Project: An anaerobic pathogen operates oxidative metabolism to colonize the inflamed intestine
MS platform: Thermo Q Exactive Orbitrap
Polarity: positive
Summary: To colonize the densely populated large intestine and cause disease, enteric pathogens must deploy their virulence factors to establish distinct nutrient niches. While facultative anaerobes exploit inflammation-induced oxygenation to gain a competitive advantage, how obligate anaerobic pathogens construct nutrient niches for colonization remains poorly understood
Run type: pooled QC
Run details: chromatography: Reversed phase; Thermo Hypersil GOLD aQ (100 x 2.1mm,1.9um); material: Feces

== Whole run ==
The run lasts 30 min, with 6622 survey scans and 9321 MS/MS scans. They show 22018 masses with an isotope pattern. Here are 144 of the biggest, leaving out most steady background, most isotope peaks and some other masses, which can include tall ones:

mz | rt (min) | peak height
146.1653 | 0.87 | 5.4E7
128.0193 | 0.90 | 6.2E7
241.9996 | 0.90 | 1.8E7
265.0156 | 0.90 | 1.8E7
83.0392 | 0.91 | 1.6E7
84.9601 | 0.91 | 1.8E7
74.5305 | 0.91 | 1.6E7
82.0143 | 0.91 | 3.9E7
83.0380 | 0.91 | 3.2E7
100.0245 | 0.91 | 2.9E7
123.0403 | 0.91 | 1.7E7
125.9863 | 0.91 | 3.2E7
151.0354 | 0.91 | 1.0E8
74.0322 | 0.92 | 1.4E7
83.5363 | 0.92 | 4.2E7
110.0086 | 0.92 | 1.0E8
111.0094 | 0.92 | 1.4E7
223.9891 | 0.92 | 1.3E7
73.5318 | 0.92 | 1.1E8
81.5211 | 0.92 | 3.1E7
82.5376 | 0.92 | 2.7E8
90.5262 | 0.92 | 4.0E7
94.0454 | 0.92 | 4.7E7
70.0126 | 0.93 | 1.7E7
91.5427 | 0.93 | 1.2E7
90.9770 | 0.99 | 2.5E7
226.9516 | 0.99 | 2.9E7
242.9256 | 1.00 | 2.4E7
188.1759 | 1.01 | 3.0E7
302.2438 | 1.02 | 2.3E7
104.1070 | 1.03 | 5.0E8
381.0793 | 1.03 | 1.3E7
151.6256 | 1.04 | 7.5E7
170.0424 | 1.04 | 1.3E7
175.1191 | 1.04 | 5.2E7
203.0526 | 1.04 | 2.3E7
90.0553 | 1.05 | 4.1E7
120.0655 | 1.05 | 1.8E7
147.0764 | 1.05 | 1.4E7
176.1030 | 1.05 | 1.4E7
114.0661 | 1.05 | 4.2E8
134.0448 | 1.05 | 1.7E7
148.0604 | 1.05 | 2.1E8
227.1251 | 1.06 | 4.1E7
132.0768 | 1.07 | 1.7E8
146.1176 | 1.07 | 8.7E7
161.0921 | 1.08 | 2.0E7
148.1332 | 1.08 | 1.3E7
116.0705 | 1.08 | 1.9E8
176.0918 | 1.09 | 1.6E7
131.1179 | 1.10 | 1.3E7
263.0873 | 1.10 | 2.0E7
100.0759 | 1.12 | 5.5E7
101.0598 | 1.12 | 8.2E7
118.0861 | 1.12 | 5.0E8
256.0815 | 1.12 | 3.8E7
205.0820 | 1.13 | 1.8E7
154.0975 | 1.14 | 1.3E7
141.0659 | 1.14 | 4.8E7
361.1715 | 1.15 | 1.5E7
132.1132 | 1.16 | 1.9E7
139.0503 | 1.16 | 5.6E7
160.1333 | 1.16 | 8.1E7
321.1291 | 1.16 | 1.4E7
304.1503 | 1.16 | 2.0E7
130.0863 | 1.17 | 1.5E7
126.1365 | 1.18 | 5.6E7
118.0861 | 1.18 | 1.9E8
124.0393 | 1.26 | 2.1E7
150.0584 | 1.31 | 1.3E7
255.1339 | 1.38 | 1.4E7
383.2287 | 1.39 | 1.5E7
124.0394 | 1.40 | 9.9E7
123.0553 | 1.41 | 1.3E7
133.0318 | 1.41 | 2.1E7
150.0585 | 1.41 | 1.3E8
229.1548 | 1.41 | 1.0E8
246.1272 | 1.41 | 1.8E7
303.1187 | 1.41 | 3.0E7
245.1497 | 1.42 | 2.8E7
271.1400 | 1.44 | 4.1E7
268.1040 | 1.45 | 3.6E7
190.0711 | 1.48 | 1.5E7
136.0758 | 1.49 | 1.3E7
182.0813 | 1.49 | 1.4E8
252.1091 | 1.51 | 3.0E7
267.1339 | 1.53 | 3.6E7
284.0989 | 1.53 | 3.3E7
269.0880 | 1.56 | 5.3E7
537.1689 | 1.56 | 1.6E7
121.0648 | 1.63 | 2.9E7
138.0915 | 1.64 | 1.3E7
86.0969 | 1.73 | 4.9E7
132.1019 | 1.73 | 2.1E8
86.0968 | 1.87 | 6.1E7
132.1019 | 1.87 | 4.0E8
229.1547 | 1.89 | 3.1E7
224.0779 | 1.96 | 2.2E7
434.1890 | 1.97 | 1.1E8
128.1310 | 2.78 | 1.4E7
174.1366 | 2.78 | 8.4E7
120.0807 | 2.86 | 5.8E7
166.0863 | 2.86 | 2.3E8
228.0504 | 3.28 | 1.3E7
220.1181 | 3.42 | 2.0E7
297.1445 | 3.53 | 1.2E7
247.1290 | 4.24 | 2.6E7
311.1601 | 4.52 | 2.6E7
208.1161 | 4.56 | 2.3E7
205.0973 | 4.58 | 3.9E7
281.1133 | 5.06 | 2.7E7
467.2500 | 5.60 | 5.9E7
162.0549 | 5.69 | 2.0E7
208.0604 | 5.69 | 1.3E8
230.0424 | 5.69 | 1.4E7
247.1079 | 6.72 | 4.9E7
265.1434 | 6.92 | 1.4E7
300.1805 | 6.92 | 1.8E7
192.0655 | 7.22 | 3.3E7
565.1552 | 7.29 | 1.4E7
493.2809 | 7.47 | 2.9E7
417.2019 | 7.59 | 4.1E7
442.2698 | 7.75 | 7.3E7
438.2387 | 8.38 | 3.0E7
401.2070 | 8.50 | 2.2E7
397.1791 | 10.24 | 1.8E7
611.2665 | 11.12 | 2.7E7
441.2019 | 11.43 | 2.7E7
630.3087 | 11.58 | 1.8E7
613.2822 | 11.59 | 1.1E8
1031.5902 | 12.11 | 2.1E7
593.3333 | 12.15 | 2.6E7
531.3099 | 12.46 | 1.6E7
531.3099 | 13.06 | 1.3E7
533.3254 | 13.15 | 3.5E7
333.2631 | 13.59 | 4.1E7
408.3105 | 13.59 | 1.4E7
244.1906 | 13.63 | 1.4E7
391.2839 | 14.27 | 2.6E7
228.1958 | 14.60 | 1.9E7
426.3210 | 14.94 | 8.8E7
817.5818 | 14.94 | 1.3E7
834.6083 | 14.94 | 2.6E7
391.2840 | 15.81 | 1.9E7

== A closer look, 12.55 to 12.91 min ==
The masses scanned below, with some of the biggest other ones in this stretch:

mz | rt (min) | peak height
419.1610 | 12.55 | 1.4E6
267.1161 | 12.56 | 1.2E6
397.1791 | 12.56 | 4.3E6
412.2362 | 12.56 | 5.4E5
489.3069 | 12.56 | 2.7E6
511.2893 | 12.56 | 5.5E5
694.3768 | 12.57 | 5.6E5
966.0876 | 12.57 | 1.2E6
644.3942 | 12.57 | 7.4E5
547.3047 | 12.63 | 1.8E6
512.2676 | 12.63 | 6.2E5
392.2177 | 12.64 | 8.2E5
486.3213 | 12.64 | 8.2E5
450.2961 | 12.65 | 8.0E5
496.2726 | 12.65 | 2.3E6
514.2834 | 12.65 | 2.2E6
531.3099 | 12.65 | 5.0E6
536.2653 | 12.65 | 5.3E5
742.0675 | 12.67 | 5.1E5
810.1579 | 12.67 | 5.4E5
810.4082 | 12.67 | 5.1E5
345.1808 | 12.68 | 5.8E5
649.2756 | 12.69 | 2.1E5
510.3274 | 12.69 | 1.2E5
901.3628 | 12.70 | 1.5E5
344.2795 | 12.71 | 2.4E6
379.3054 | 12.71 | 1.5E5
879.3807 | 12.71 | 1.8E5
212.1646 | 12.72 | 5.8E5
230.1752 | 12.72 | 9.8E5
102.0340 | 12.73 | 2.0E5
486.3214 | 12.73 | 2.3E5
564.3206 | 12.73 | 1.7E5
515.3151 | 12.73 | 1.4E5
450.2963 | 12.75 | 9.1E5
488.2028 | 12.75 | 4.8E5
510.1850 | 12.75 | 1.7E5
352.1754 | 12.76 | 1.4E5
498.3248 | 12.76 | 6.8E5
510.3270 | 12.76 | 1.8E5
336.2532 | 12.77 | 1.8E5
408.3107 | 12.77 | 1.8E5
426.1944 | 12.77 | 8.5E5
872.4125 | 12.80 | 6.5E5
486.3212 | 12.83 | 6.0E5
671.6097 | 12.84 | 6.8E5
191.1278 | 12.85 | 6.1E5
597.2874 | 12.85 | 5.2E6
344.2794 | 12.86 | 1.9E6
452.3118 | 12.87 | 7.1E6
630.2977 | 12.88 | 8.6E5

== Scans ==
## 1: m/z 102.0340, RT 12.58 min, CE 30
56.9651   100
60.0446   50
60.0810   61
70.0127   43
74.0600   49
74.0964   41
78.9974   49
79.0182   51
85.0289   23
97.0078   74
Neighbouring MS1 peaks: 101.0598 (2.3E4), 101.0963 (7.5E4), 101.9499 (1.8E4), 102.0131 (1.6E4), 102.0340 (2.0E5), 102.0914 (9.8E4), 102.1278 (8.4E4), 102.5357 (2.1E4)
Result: Unknown. The spectrum may be mixed.

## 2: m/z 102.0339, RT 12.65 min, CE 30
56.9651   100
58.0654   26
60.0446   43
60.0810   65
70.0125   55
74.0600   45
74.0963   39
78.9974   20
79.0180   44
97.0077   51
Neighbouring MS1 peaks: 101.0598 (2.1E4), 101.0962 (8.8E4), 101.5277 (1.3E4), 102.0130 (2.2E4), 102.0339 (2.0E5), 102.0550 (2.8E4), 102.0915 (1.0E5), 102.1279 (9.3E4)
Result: Unassigned. The spectrum may be mixed.

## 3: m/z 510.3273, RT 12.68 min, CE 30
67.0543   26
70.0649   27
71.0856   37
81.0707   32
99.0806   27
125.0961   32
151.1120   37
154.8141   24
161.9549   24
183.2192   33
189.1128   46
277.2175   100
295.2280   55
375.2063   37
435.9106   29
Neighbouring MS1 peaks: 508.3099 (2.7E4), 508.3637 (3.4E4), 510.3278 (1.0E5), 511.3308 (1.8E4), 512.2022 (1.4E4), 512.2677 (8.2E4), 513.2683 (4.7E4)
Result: Best ion formula, uncertain: C24H48NO10+. A better scan would help confirm this.

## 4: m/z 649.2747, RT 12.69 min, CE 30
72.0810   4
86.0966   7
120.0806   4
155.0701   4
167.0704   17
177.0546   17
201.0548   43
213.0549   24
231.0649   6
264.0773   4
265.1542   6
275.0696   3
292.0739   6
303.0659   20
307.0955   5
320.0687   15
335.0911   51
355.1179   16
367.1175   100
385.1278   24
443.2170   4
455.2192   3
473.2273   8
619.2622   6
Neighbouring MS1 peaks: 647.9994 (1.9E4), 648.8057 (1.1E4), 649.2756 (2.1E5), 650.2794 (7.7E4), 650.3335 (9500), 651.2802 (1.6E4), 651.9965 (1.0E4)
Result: Likely formula C35H40N2O10 ([M+H]+, ion C35H41N2O10+).
Peak formulas, by exact mass:
  473.2273 C25H33N2O7+
  385.1278 C21H21O7+
  367.1175 C21H19O6+
  355.1179 C20H19O6+
  335.0911 C20H15O5+
  320.0687 C19H12O5+•
  303.0659 C19H11O4+
  265.1542 C14H21N2O3+
  231.0649 C13H11O4+
  213.0549 C13H9O3+
  201.0548 C12H9O3+
  177.0546 C10H9O3+
  167.0704 C9H11O3+
  86.0966 C5H12N+
  72.0810 C4H10N+
Ranked candidates for C35H40N2O10 [M+H]+:
  0.10 COc1cc(C=CC(=O)NCCCCNC(=O)C=Cc2cc(OC)c3c(c2)C(CO)C(c2cc(OC)c(O)c(OC)c2)O3)ccc1O (in silico)
  0.90 none of these

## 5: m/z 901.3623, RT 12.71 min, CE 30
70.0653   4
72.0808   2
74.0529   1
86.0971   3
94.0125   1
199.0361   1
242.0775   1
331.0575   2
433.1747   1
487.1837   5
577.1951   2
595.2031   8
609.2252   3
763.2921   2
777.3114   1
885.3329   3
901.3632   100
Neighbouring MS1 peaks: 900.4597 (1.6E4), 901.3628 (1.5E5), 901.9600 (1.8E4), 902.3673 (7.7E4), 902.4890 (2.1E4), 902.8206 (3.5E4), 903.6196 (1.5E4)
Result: Fragments with one fitting formula: 72.0808 C4H10N+, 70.0653 C4H8N+.

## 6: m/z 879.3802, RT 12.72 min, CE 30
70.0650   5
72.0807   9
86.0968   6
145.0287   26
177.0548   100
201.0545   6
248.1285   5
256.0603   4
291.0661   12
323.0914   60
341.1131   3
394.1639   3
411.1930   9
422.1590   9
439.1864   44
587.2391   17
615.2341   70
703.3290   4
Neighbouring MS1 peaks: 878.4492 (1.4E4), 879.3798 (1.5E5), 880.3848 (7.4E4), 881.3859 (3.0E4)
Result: Fragments with one fitting formula: 86.0968 C5H12N+, 72.0807 C4H10N+, 70.0650 C4H8N+.

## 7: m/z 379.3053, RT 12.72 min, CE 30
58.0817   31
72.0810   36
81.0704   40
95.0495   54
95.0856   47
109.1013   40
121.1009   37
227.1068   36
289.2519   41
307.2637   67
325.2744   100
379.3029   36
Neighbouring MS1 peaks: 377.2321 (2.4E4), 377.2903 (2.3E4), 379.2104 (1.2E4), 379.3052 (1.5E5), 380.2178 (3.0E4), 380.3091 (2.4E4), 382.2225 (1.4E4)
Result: Best ion formula, uncertain: C20H43O6+. The call may need more than this one scan.
Peak formulas, by exact mass:
  379.3029 C20H43O6+ precursor
  325.2744 C20H37O3+
  307.2637 C20H35O2+
  289.2519 C20H33O+
  121.1009 C9H13+
  109.1013 C8H13+
  95.0856 C7H11+
  95.0495 C6H7O+
  81.0704 C6H9+
Ranked candidates for C20H42O6 [M+H]+:
  0.27 2-[2-[2-[2-(2-decoxyethoxy)ethoxy]ethoxy]ethoxy]ethanol, CCCCCCCCCCOCCOCCOCCOCCOCCO
  0.73 none of these

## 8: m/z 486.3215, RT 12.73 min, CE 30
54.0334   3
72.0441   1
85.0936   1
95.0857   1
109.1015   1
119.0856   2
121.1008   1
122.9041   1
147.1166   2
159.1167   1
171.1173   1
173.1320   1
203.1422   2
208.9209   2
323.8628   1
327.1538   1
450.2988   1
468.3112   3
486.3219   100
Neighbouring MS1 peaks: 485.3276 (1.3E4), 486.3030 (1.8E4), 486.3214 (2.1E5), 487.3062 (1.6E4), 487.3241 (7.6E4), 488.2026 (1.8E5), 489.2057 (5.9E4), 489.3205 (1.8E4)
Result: [M+H]+ of C29H43NO5; best candidate, uncertain: CC1CC(=O)C2CC(O)C3C(C)(CC45OC(=O)CC3(C)C4(C)CCC34CC(C)CC(CN35)O4)C2C1.
Peak formulas, by exact mass:
  486.3219 C29H44NO5+ precursor
  468.3112 C29H42NO4+
  203.1422 C14H19O+
  173.1320 C13H17+
  171.1173 C13H15+
  159.1167 C12H15+
  147.1166 C11H15+
  121.1008 C9H13+
  119.0856 C9H11+
  109.1015 C8H13+
  95.0857 C7H11+
  72.0441 C3H6NO+
  54.0334 C3H4N+
Ranked candidates for C29H43NO5 [M+H]+:
  0.52 CC1CC(=O)C2CC(O)C3C(C)(CC45OC(=O)CC3(C)C4(C)CCC34CC(C)CC(CN35)O4)C2C1
  0.07 CC12CCC3C(CCC4(O)CC(O)CCC34C=NC3CCCCC3)C1(O)CCC2C1=CC(=O)OC1
  0.05 CC1=CC(=O)C2CC(=O)C3C(C)(CC4N5CC(O)CC(C)CC5CCC4(C)C3(C)CC(=O)O)C2C1
  0.05 CC1CC2CN3C4C(C(C)CC3(C1)O2)C1(C)C(=O)OC4C2(C)C3CC(C)C(O)CC3C(C)C(=O)C12
  0.31 none of these

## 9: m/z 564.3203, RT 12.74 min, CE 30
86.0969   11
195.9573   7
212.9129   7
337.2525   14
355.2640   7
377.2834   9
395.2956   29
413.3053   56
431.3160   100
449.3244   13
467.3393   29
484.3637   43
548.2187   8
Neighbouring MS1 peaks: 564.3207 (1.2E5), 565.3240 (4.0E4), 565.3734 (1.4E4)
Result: Ion formula C27H50NO9S+; adduct and structure open.

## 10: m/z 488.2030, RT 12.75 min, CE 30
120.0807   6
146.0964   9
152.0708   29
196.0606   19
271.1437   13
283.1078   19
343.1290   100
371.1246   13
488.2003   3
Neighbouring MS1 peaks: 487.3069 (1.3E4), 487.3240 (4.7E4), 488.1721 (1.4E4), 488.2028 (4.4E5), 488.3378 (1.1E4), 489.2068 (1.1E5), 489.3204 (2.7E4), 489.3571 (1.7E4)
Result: Likely formula C24H29N3O8 ([M+H]+, ion C24H30N3O8+). Likely class: Carboxylic acids and derivatives.
Peak formulas, by exact mass:
  488.2003 C24H30N3O8+ precursor
  371.1246 C19H19N2O6+
  343.1290 C18H19N2O5+
  283.1078 C16H15N2O3+
  271.1437 C16H19N2O2+
  196.0606 C9H10NO4+
  152.0708 C8H10NO2+
  146.0964 C10H12N+
  120.0807 C8H10N+

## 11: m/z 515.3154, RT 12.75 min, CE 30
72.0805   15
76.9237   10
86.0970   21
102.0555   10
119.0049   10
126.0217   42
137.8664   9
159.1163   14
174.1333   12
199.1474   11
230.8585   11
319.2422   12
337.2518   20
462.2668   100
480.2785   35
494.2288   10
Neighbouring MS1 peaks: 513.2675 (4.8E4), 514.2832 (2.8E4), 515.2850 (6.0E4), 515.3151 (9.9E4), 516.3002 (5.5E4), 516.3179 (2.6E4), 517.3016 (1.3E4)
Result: Best ion formula, uncertain: C26H47N2O6S+. Likely class: Steroids and steroid derivatives.
Peak formulas, by exact mass:
  480.2785 C26H42NO5S+
  462.2668 C26H40NO4S+
  199.1474 C15H19+
  159.1163 C12H15+
  126.0217 C2H8NO3S+
  102.0555 C4H8NO2+
  86.0970 C5H12N+
  72.0805 C4H10N+

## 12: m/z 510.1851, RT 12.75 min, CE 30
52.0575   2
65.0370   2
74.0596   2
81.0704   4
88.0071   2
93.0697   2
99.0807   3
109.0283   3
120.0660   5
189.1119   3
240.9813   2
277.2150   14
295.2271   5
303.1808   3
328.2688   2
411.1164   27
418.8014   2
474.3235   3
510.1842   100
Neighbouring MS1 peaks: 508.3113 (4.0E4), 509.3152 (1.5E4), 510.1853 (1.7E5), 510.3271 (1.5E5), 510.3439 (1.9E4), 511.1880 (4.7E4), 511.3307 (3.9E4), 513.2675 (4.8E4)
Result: Comes out with scan 10, and the two masses fit one molecule, C24H29N3O8, as [M+H]+ there and [M+Na]+ here. That would make the ion C24H29N3NaO8+.
Peak formulas, by exact mass:
  510.1842 C24H29N3NaO8+ precursor
  411.1164 C19H20N2NaO7+
  189.1119 C9H17O4+
  120.0660 C4H10NO3+
  109.0283 C6H5O2+
  99.0807 C6H11O+
  93.0697 C7H9+
  81.0704 C6H9+
  74.0596 C3H8NO+

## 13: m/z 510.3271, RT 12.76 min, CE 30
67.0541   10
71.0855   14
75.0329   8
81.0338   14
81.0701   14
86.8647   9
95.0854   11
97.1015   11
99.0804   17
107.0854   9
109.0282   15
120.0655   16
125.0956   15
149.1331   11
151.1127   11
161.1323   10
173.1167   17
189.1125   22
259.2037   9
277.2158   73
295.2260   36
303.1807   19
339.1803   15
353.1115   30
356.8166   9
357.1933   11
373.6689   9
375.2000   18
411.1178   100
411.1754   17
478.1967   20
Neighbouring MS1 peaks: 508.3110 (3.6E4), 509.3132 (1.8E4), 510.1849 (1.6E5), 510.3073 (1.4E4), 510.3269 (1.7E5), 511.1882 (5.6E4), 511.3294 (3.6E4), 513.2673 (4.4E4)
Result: Best ion formula, uncertain: C24H48NO10+. A better scan would help confirm this. The spectrum may be mixed.
Peak formulas, by exact mass:
  303.1807 C15H27O6+
  277.2158 C18H29O2+
  189.1125 C9H17O4+
  173.1167 C9H17O3+
  161.1323 C12H17+
  151.1127 C10H15O+
  149.1331 C11H17+
  125.0956 C8H13O+
  120.0655 C4H10NO3+
  109.0282 C6H5O2+
  107.0854 C8H11+
  99.0804 C6H11O+
  97.1015 C7H13+
  95.0854 C7H11+
  81.0701 C6H9+
  81.0338 C5H5O+
  71.0855 C5H11+
  67.0541 C5H7+

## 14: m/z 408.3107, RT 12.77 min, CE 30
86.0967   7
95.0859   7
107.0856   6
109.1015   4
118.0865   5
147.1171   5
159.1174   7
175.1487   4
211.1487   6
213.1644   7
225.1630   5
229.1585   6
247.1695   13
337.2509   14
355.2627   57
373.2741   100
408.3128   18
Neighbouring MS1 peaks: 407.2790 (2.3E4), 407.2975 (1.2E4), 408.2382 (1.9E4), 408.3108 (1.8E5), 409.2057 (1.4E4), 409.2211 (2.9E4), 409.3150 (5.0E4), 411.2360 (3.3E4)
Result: Ion formula C24H42NO4+; adduct and structure open. Likely class: Steroids and steroid derivatives. A better scan would help confirm this.
Peak formulas, by exact mass:
  408.3128 C24H42NO4+ precursor
  373.2741 C24H37O3+
  355.2627 C24H35O2+
  247.1695 C16H23O2+
  213.1644 C16H21+
  211.1487 C16H19+
  159.1174 C12H15+
  147.1171 C11H15+
  109.1015 C8H13+
  107.0856 C8H11+
  95.0859 C7H11+

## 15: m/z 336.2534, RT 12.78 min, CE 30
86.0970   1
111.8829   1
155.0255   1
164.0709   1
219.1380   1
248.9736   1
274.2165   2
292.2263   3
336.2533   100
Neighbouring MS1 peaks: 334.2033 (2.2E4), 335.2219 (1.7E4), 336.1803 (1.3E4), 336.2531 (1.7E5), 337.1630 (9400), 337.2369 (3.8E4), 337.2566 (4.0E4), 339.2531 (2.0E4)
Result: Best ion formula, uncertain: C20H34NO3+.
Peak formulas, by exact mass:
  336.2533 C20H34NO3+ precursor
  292.2263 C18H30NO2+
  274.2165 C18H28NO+
  219.1380 C14H19O2+
  164.0709 C9H10NO2+
  86.0970 C5H12N+
Ranked candidates for C20H33NO3 [M+H]+:
  0.13 CCN(CC)CC(C)C(C)OC(=O)c1ccc(OCC(C)C)cc1
  0.05 COCOC1CCC2C(CCC3C2CCC2(C)C(=NO)CCC32)C1
  0.82 none of these

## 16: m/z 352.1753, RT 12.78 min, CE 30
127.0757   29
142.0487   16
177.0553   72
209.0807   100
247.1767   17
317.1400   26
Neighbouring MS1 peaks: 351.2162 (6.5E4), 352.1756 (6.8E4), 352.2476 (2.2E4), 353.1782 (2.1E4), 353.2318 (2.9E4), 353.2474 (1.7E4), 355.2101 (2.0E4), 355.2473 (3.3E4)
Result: Likely formula C18H22O6 ([M+NH4]+, ion C18H26NO6+).
Peak formulas, by exact mass:
  209.0807 C11H13O4+
  177.0553 C10H9O3+
  127.0757 C7H11O2+
Ranked candidates for C18H22O6 [M+NH4]+:
  0.13 COc1c(C)c2c(c(OC)c1CC=C(C)CCC(=O)O)C(=O)OC2
  0.03 COC(=O)C=Cc1ccc(OC(=O)CCCCC(C)=O)c(OC)c1 (in silico)
  0.84 none of these

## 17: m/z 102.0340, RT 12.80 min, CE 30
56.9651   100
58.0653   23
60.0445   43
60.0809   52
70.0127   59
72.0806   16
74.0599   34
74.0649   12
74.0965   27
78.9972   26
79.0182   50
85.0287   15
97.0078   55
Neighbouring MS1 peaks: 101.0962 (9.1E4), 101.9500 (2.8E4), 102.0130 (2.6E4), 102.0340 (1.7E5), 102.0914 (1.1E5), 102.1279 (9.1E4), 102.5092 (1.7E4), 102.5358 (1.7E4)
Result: No confident match or formula. The spectrum may be mixed.

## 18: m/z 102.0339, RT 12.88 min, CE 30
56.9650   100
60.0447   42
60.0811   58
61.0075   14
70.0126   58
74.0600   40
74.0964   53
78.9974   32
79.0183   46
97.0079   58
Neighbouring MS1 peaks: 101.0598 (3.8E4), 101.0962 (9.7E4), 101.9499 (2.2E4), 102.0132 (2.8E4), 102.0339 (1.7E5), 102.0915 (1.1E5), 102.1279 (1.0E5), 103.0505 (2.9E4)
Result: Not annotated. The spectrum may be mixed.

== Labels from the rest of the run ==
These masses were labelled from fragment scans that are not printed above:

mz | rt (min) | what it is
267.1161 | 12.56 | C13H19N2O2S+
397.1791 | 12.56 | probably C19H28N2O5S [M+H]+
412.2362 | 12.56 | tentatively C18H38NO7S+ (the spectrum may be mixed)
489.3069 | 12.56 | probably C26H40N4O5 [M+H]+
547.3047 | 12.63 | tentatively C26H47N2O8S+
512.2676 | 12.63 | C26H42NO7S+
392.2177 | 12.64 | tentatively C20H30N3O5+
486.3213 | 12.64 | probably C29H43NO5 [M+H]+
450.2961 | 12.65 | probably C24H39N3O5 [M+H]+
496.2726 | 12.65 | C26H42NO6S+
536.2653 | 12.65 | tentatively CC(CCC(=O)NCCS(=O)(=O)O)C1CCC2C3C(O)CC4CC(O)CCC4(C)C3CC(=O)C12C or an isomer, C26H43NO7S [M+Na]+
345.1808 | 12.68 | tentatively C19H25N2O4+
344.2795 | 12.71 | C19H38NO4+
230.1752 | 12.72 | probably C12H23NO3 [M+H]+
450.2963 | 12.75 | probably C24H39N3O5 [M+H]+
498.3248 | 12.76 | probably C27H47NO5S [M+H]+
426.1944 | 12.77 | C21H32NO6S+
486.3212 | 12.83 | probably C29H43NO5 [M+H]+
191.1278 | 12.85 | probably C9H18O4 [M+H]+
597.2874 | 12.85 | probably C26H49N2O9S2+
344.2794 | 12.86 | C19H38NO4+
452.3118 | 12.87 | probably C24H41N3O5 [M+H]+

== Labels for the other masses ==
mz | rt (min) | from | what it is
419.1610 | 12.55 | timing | probably [M+Na]+ of the molecule that gives 397.1791 (C19H28N2O5S)
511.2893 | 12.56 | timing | probably [M+Na]+ of the molecule that gives 489.3069 (C26H40N4O5)
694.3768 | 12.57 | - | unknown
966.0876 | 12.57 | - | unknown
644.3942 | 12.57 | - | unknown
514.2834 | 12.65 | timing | probably [M+H]+ of the molecule that gives 536.2653 (C26H43NO7S)
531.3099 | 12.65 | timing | probably [M+NH4]+ of the molecule that gives 536.2653 (C26H43NO7S)
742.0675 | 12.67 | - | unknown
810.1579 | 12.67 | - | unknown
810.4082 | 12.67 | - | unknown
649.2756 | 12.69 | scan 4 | probably C35H40N2O10 [M+H]+
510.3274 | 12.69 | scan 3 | tentatively C24H48NO10+
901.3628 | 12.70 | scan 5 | unknown
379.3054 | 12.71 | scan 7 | tentatively C20H43O6+
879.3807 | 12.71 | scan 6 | unknown
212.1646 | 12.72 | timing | probably [M+H-H2O]+ of the molecule that gives 230.1752 (C12H23NO3)
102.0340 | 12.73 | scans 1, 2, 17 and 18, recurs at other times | unknown (perhaps background, or a peak's tail)
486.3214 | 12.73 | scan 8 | tentatively CC1CC(=O)C2CC(O)C3C(C)(CC45OC(=O)CC3(C)C4(C)CCC34CC(C)CC(CN35)O4)C2C1, C29H43NO5 [M+H]+
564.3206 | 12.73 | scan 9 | probably C27H50NO9S+
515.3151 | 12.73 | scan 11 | tentatively C26H47N2O6S+
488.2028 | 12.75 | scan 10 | probably C24H29N3O8 [M+H]+
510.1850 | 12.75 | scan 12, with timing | probably [M+Na]+ of the molecule that gives 488.2028 (C24H29N3O8)
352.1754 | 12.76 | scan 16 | probably C18H22O6 [M+NH4]+
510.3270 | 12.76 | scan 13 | tentatively C24H48NO10+ (the spectrum may be mixed)
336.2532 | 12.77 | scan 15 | tentatively C20H34NO3+
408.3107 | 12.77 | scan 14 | probably C24H42NO4+
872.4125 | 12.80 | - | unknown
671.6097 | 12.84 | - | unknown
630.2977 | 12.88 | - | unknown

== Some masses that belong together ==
- At 12.56 min, 2 masses probably come from one molecule, C19H28N2O5S: 397.1791 [M+H]+ and 419.1610 [M+Na]+.
- At 12.56 min, 2 masses probably come from one molecule, C26H40N4O5: 489.3069 [M+H]+ and 511.2893 [M+Na]+.
- At 12.65 min, 3 masses probably come from one molecule, tentatively CC(CCC(=O)NCCS(=O)(=O)O)C1CCC2C3C(O)CC4CC(O)CCC4(C)C3CC(=O)C12C or an isomer (C26H43NO7S): 536.2653 [M+Na]+, 514.2834 [M+H]+ and 531.3099 [M+NH4]+.
- At 12.72 min, 2 masses probably come from one molecule, C12H23NO3: 230.1752 [M+H]+ and 212.1646 [M+H-H2O]+.
- At 12.75 min, 2 masses probably come from one molecule, C24H29N3O8: 488.2028 [M+H]+ and 510.1850 [M+Na]+.